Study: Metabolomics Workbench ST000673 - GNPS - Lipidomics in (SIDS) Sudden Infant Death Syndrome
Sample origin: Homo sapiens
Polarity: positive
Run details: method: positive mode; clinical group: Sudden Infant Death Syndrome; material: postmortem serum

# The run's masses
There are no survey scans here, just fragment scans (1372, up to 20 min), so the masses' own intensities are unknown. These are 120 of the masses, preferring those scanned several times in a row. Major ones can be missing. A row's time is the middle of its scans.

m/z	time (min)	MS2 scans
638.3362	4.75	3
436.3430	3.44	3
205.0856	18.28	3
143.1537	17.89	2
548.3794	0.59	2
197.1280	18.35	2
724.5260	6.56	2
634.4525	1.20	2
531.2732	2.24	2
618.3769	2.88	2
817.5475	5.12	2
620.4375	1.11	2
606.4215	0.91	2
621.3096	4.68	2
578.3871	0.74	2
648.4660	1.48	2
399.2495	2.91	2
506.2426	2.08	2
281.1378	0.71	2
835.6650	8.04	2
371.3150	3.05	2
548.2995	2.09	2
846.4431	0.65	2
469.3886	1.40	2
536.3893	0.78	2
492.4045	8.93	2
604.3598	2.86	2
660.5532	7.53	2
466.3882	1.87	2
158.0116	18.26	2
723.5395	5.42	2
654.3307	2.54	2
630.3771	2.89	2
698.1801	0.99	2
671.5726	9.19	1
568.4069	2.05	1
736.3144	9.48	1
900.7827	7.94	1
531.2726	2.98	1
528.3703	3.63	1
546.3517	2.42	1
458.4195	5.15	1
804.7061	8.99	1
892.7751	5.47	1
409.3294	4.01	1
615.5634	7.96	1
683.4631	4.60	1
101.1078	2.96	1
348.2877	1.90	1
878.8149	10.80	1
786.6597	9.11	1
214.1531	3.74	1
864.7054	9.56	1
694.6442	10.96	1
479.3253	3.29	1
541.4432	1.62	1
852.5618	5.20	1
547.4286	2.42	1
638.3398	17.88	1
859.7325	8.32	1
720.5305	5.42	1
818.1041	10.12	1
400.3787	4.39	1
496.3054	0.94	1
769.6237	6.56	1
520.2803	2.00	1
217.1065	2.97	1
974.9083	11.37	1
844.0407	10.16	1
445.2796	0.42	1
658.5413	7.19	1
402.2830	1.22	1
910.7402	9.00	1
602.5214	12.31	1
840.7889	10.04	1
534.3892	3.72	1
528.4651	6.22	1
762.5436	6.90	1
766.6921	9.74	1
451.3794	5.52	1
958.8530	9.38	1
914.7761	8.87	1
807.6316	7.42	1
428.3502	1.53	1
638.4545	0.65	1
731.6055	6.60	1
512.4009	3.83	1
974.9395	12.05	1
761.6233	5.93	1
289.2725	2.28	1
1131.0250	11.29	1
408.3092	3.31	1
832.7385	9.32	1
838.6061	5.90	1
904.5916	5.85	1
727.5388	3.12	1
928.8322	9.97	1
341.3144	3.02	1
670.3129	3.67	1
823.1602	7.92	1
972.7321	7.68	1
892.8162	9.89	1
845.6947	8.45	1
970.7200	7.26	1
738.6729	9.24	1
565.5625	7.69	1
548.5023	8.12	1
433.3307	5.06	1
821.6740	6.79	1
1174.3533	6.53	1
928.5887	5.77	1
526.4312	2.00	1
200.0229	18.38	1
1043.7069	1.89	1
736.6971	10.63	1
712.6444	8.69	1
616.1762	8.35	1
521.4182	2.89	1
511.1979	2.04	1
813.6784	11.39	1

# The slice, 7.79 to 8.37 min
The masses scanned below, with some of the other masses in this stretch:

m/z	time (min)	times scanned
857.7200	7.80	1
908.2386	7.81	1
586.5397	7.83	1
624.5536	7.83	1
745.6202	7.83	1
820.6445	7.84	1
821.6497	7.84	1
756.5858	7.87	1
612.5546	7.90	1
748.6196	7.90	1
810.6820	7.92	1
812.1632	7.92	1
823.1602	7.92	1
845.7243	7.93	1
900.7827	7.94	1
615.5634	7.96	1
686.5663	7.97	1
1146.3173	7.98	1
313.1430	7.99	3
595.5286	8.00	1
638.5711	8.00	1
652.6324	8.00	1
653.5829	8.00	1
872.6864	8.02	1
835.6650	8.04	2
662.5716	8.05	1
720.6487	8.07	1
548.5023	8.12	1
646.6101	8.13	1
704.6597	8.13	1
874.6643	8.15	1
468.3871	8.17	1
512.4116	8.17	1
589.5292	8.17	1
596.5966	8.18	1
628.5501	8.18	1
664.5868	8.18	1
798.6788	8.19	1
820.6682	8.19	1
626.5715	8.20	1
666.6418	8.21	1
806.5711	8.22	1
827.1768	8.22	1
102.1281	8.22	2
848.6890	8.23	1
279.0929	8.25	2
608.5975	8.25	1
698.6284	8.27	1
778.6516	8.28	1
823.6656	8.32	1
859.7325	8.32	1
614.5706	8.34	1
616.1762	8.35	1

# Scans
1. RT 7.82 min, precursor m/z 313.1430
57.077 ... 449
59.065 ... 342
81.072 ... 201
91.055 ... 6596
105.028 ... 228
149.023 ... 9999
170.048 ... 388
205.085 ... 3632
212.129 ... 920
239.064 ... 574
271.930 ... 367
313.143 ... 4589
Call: [M+H]+ of C19H20O4; probably Benzyl butyl phthalate, CCCCOC(=O)c1ccccc1C(=O)OCc1ccccc1 or a near isomer.
Peak assignments: 91.055 C7H7+; 149.023 C8H5O3+ loss of C11H16O; 205.085 C12H13O3+ loss of C7H8O; 313.143 C19H21O4+ (precursor)
Possible structures for C19H20O4 [M+H]+ (probability): 0.44 Benzyl butyl phthalate, CCCCOC(=O)c1ccccc1C(=O)OCc1ccccc1; 0.56 other

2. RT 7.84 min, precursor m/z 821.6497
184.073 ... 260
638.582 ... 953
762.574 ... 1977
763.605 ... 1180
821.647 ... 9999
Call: Likely the lipid SM 41:2;O2 (C46H91N2O6P, [M+Na]+).
Peak assignments: 762.574 C43H82NNaO6P+ loss of C3H9N; 763.605 C43H85N2NaO5P+ loss of C3H6O; 821.647 C46H91N2NaO6P+ (precursor)

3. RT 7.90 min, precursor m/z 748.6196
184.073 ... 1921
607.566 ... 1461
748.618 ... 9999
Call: Likely formula C42H86NO7P ([M+H]+, ion C42H87NO7P+).
Peak assignments: 184.073 C5H15NO4P+; 607.566 C39H75O4+; 748.618 C42H87NO7P+ (precursor)

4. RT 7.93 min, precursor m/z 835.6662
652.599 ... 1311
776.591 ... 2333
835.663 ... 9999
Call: Likely formula C47H93N2O6P ([M+Na]+, ion C47H93N2NaO6P+).
Peak assignments: 776.591 C44H84NNaO6P+ loss of C3H9N; 835.663 C47H93N2NaO6P+ (precursor)

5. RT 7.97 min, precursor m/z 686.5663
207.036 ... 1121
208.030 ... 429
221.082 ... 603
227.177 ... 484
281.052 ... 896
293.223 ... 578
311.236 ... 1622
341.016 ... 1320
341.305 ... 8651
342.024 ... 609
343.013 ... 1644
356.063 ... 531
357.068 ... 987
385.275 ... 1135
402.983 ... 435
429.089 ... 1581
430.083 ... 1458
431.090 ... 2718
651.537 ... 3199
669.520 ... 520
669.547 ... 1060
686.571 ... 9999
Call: Likely formula C43H72O5 ([M+NH4]+, ion C43H76NO5+). Likely class: Glycerolipids. This scan alone may not settle the call.
Peak assignments: 221.082 C12H13O4+; 311.236 C22H31O+; 341.305 C21H41O3+; 385.275 C25H37O3+; 651.537 C43H71O4+ loss of H2O + NH3; 669.547 C43H73O5+ loss of NH3; 686.571 C43H76NO5+ (precursor)

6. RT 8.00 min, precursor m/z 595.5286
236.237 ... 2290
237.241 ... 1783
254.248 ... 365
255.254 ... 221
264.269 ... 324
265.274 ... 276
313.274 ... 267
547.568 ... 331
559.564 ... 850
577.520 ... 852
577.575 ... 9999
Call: Tentative composition C37H71O5+. Much of the strong signal is not assigned to this ion.

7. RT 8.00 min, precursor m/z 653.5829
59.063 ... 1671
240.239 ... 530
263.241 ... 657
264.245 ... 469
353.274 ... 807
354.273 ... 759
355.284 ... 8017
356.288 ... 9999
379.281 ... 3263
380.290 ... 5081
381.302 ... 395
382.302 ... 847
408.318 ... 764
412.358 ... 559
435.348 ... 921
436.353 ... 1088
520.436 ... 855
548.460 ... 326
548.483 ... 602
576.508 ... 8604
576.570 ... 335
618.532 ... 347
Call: Tentative composition C39H77N2O5+. This ion alone may not settle the call.

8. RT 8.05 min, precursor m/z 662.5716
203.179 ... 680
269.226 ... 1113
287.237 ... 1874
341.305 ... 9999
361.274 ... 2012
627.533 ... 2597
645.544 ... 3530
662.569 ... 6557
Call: Fragments are those of a diacylglycerol. Mass fits DG 18:0_20:4, C41H72O5, as [M+NH4]+.
Peak assignments: 203.179 C15H23+; 269.226 C20H29+; 287.237 C20H31O+; 341.305 C21H41O3+; 361.274 C23H37O3+; 627.533 C41H71O4+ loss of H2O + NH3; 645.544 C41H73O5+ loss of NH3; 662.569 C41H76NO5+ (precursor)

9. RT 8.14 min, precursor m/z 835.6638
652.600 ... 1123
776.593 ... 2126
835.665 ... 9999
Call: Likely formula C47H93N2O6P ([M+Na]+, ion C47H93N2NaO6P+).
Peak assignments: 776.593 C44H84NNaO6P+ loss of C3H9N; 835.665 C47H93N2NaO6P+ (precursor)

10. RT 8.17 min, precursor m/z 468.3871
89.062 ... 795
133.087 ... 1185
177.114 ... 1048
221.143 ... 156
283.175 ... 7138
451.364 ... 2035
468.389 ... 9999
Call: Tentatively Hexaethylene glycol monododecyl ether, CCCCCCCCCCCCOCCOCCOCCOCCOCCOCCO or a related isomer (C24H50O7, [M+NH4]+). Likely class: Organooxygen compounds.
Peak assignments: 283.175 C12H27O7+ loss of C12H27N; 451.364 C24H51O7+ loss of NH3; 468.389 C24H54NO7+ (precursor)
Possible structures for C24H50O7 [M+NH4]+ (probability): 0.27 Hexaethylene glycol monododecyl ether, CCCCCCCCCCCCOCCOCCOCCOCCOCCOCCO; 0.04 CCCCCCCCCCC(C)OCCOCCOCCOCCOCCOCCO (in silico); 0.03 CCCCCCCC(CCCC)OCCOCCOCCOCCOCCOCCO; 0.66 other

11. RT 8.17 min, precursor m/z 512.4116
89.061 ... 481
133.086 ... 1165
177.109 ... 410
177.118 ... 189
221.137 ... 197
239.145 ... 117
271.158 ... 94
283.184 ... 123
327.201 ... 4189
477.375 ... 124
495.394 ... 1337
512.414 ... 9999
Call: Likely formula C26H54O8 ([M+NH4]+, ion C26H58NO8+). Likely class: Organooxygen compounds.
Peak assignments: 89.061 C4H9O2+; 133.086 C6H13O3+; 221.137 C10H21O5+; 327.201 C14H31O8+ loss of C12H27N; 512.414 C26H58NO8+ (precursor)
Possible structures for C26H54O8 [M+NH4]+ (probability): 0.14 Dodecylheptaglycol, CCCCCCCCCCCCOCCOCCOCCOCCOCCOCCOCCO; 0.07 CCCCCCCCCCC(C)OCCOCCOCCOCCOCCOCCOCCO (in silico); 0.06 CCCCCCCC(CCCC)OCCOCCOCCOCCOCCOCCOCCO; 0.73 other

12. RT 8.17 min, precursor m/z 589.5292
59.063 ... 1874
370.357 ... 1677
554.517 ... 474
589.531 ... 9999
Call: Ion formula C37H69N2O3+; adduct and structure open. This ion alone may not settle the call.
Peak assignments: 554.517 C37H66N2O+•; 589.531 C37H69N2O3+ (precursor)

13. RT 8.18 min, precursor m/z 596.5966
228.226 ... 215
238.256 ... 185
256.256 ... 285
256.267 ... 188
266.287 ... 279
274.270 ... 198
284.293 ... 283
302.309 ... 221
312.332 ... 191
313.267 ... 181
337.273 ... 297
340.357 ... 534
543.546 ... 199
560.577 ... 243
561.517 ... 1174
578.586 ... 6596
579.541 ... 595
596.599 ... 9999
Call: Tentatively the lipid Cer 38:0;O2 (C38H77NO3, [M+H]+). This scan alone may not settle the call.
Peak assignments: 340.357 C22H46NO+; 578.586 C38H76NO2+ loss of H2O; 596.599 C38H78NO3+ (precursor)

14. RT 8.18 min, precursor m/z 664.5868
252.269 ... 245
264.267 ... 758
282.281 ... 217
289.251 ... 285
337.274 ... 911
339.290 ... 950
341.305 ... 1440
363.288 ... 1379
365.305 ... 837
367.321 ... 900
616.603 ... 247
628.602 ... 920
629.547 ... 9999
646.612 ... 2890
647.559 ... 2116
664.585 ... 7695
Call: Ion formula C41H78NO5+; adduct and structure open.

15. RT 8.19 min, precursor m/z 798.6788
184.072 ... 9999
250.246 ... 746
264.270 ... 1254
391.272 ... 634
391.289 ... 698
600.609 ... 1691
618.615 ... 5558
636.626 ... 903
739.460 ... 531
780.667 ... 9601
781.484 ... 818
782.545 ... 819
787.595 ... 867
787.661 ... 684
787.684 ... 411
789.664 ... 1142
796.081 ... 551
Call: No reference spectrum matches. No confident formula. Precursor loses H2O to 780.667, C6H12O6 to 618.615.

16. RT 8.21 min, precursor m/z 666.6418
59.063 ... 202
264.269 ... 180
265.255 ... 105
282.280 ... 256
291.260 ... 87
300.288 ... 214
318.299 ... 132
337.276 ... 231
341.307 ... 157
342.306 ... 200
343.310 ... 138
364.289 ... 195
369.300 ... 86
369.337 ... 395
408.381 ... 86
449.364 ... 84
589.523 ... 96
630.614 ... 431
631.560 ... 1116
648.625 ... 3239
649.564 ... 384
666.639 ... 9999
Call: Tentative composition C42H84NO4+. This scan alone may not settle the call.

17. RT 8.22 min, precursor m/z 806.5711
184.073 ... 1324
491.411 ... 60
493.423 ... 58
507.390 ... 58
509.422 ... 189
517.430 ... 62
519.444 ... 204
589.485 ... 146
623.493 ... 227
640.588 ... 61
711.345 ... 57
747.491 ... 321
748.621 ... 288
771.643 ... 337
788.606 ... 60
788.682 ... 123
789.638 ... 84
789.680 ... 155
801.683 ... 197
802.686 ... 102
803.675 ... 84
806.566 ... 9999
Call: Likely formula C46H80NO8P ([M+H]+, ion C46H81NO8P+). Likely class: Glycerophospholipids.
Peak assignments: 184.073 C5H15NO4P+; 491.411 C31H55O4+; 493.423 C31H57O4+; 509.422 C31H57O5+; 519.444 C33H59O4+; 589.485 C37H65O5+; 806.566 C46H81NO8P+ (precursor)

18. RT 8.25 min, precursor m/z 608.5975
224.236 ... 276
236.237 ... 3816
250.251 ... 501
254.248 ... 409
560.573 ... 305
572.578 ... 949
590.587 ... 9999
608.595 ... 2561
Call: Tentatively the lipid Cer 39:1;O2 (C39H77NO3, [M+H]+).
Peak assignments: 236.237 C16H30N+; 254.248 C16H32NO+; 572.578 C39H74NO+ loss of 2 H2O; 590.587 C39H76NO2+ loss of H2O; 608.595 C39H78NO3+ (precursor)

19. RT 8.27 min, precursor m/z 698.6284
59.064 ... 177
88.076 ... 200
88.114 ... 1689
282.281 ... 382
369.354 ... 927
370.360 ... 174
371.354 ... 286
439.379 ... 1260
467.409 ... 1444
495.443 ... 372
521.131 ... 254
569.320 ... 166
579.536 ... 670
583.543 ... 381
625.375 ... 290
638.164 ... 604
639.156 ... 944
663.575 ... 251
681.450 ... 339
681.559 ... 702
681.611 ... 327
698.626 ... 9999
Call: Tentative composition C42H84NO6+.
Peak assignments: 282.281 C18H36NO+; 369.354 C27H45+; 371.354 C23H47O3+; 439.379 C27H51O4+; 467.409 C29H55O4+; 495.443 C31H59O4+; 579.536 C37H71O4+ loss of C5H13NO2; 583.543 C40H71O2+; 698.626 C42H84NO6+ (precursor)

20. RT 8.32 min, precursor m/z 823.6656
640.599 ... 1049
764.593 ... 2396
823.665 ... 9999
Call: Lipid SM 41:1;O2 (C46H93N2O6P, [M+Na]+); chains and positions are not fixed.
Peak assignments: 764.593 C43H84NNaO6P+ loss of C3H9N; 823.665 C46H93N2NaO6P+ (precursor)

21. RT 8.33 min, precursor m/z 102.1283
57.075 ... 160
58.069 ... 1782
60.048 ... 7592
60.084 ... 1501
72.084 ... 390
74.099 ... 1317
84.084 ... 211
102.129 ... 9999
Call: Tentative composition C6H16N+. Much of the strong signal is not assigned to this ion.

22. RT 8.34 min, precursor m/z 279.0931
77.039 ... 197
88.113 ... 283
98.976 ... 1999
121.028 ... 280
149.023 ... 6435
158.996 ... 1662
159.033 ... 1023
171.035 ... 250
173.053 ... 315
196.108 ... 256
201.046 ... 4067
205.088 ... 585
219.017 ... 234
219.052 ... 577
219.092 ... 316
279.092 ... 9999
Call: Ion formula C18H16OP+; adduct and structure open.

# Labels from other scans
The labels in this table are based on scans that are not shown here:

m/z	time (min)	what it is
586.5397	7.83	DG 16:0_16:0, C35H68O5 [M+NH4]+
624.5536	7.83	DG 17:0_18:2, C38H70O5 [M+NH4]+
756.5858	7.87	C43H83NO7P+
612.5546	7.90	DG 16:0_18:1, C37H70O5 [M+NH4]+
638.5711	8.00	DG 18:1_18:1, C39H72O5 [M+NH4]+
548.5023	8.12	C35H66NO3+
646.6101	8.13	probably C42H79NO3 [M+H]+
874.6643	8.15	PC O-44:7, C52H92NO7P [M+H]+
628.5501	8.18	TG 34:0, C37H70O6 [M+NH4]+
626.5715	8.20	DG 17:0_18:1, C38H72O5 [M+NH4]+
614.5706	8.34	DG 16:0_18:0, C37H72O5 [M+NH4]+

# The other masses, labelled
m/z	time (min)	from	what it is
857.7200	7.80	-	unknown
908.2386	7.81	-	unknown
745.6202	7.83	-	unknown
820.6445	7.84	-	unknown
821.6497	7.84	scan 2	likely SM 41:2;O2, C46H91N2O6P [M+Na]+
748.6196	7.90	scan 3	probably C42H86NO7P [M+H]+
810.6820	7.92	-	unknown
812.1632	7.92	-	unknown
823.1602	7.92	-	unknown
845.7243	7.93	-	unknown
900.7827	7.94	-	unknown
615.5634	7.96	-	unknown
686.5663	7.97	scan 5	probably C43H72O5 [M+NH4]+
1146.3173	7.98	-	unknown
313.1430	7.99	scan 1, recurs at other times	likely Benzyl butyl phthalate or an isomer, C19H20O4 [M+H]+, usually a lab contaminant (perhaps background, or a peak's tail)
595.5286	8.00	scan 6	tentatively C37H71O5+ (the spectrum may be mixed)
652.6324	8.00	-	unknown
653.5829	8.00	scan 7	tentatively C39H77N2O5+
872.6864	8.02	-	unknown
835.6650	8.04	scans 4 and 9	probably C47H93N2O6P [M+Na]+
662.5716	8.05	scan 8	DG 18:0_20:4, C41H72O5 [M+NH4]+
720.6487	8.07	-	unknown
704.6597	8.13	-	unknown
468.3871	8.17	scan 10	tentatively Hexaethylene glycol monododecyl ether or an isomer, C24H50O7 [M+NH4]+, usually a lab contaminant
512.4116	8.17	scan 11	probably C26H54O8 [M+NH4]+
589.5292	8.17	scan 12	probably C37H69N2O3+
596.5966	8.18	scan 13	tentatively Cer 38:0;O2, C38H77NO3 [M+H]+
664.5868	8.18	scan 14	probably C41H78NO5+
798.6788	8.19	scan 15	unknown
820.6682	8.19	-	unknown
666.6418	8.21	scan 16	tentatively C42H84NO4+
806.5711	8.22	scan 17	probably C46H80NO8P [M+H]+
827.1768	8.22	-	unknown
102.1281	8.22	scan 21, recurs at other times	tentatively C6H16N+ (the spectrum may be mixed) (perhaps background, or a peak's tail)
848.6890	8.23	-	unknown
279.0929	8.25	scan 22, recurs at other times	probably C18H16OP+ (perhaps background, or a peak's tail)
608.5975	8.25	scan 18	tentatively Cer 39:1;O2, C39H77NO3 [M+H]+
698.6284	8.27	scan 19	tentatively C42H84NO6+
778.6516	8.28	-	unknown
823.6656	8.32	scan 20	SM 41:1;O2, C46H93N2O6P [M+Na]+
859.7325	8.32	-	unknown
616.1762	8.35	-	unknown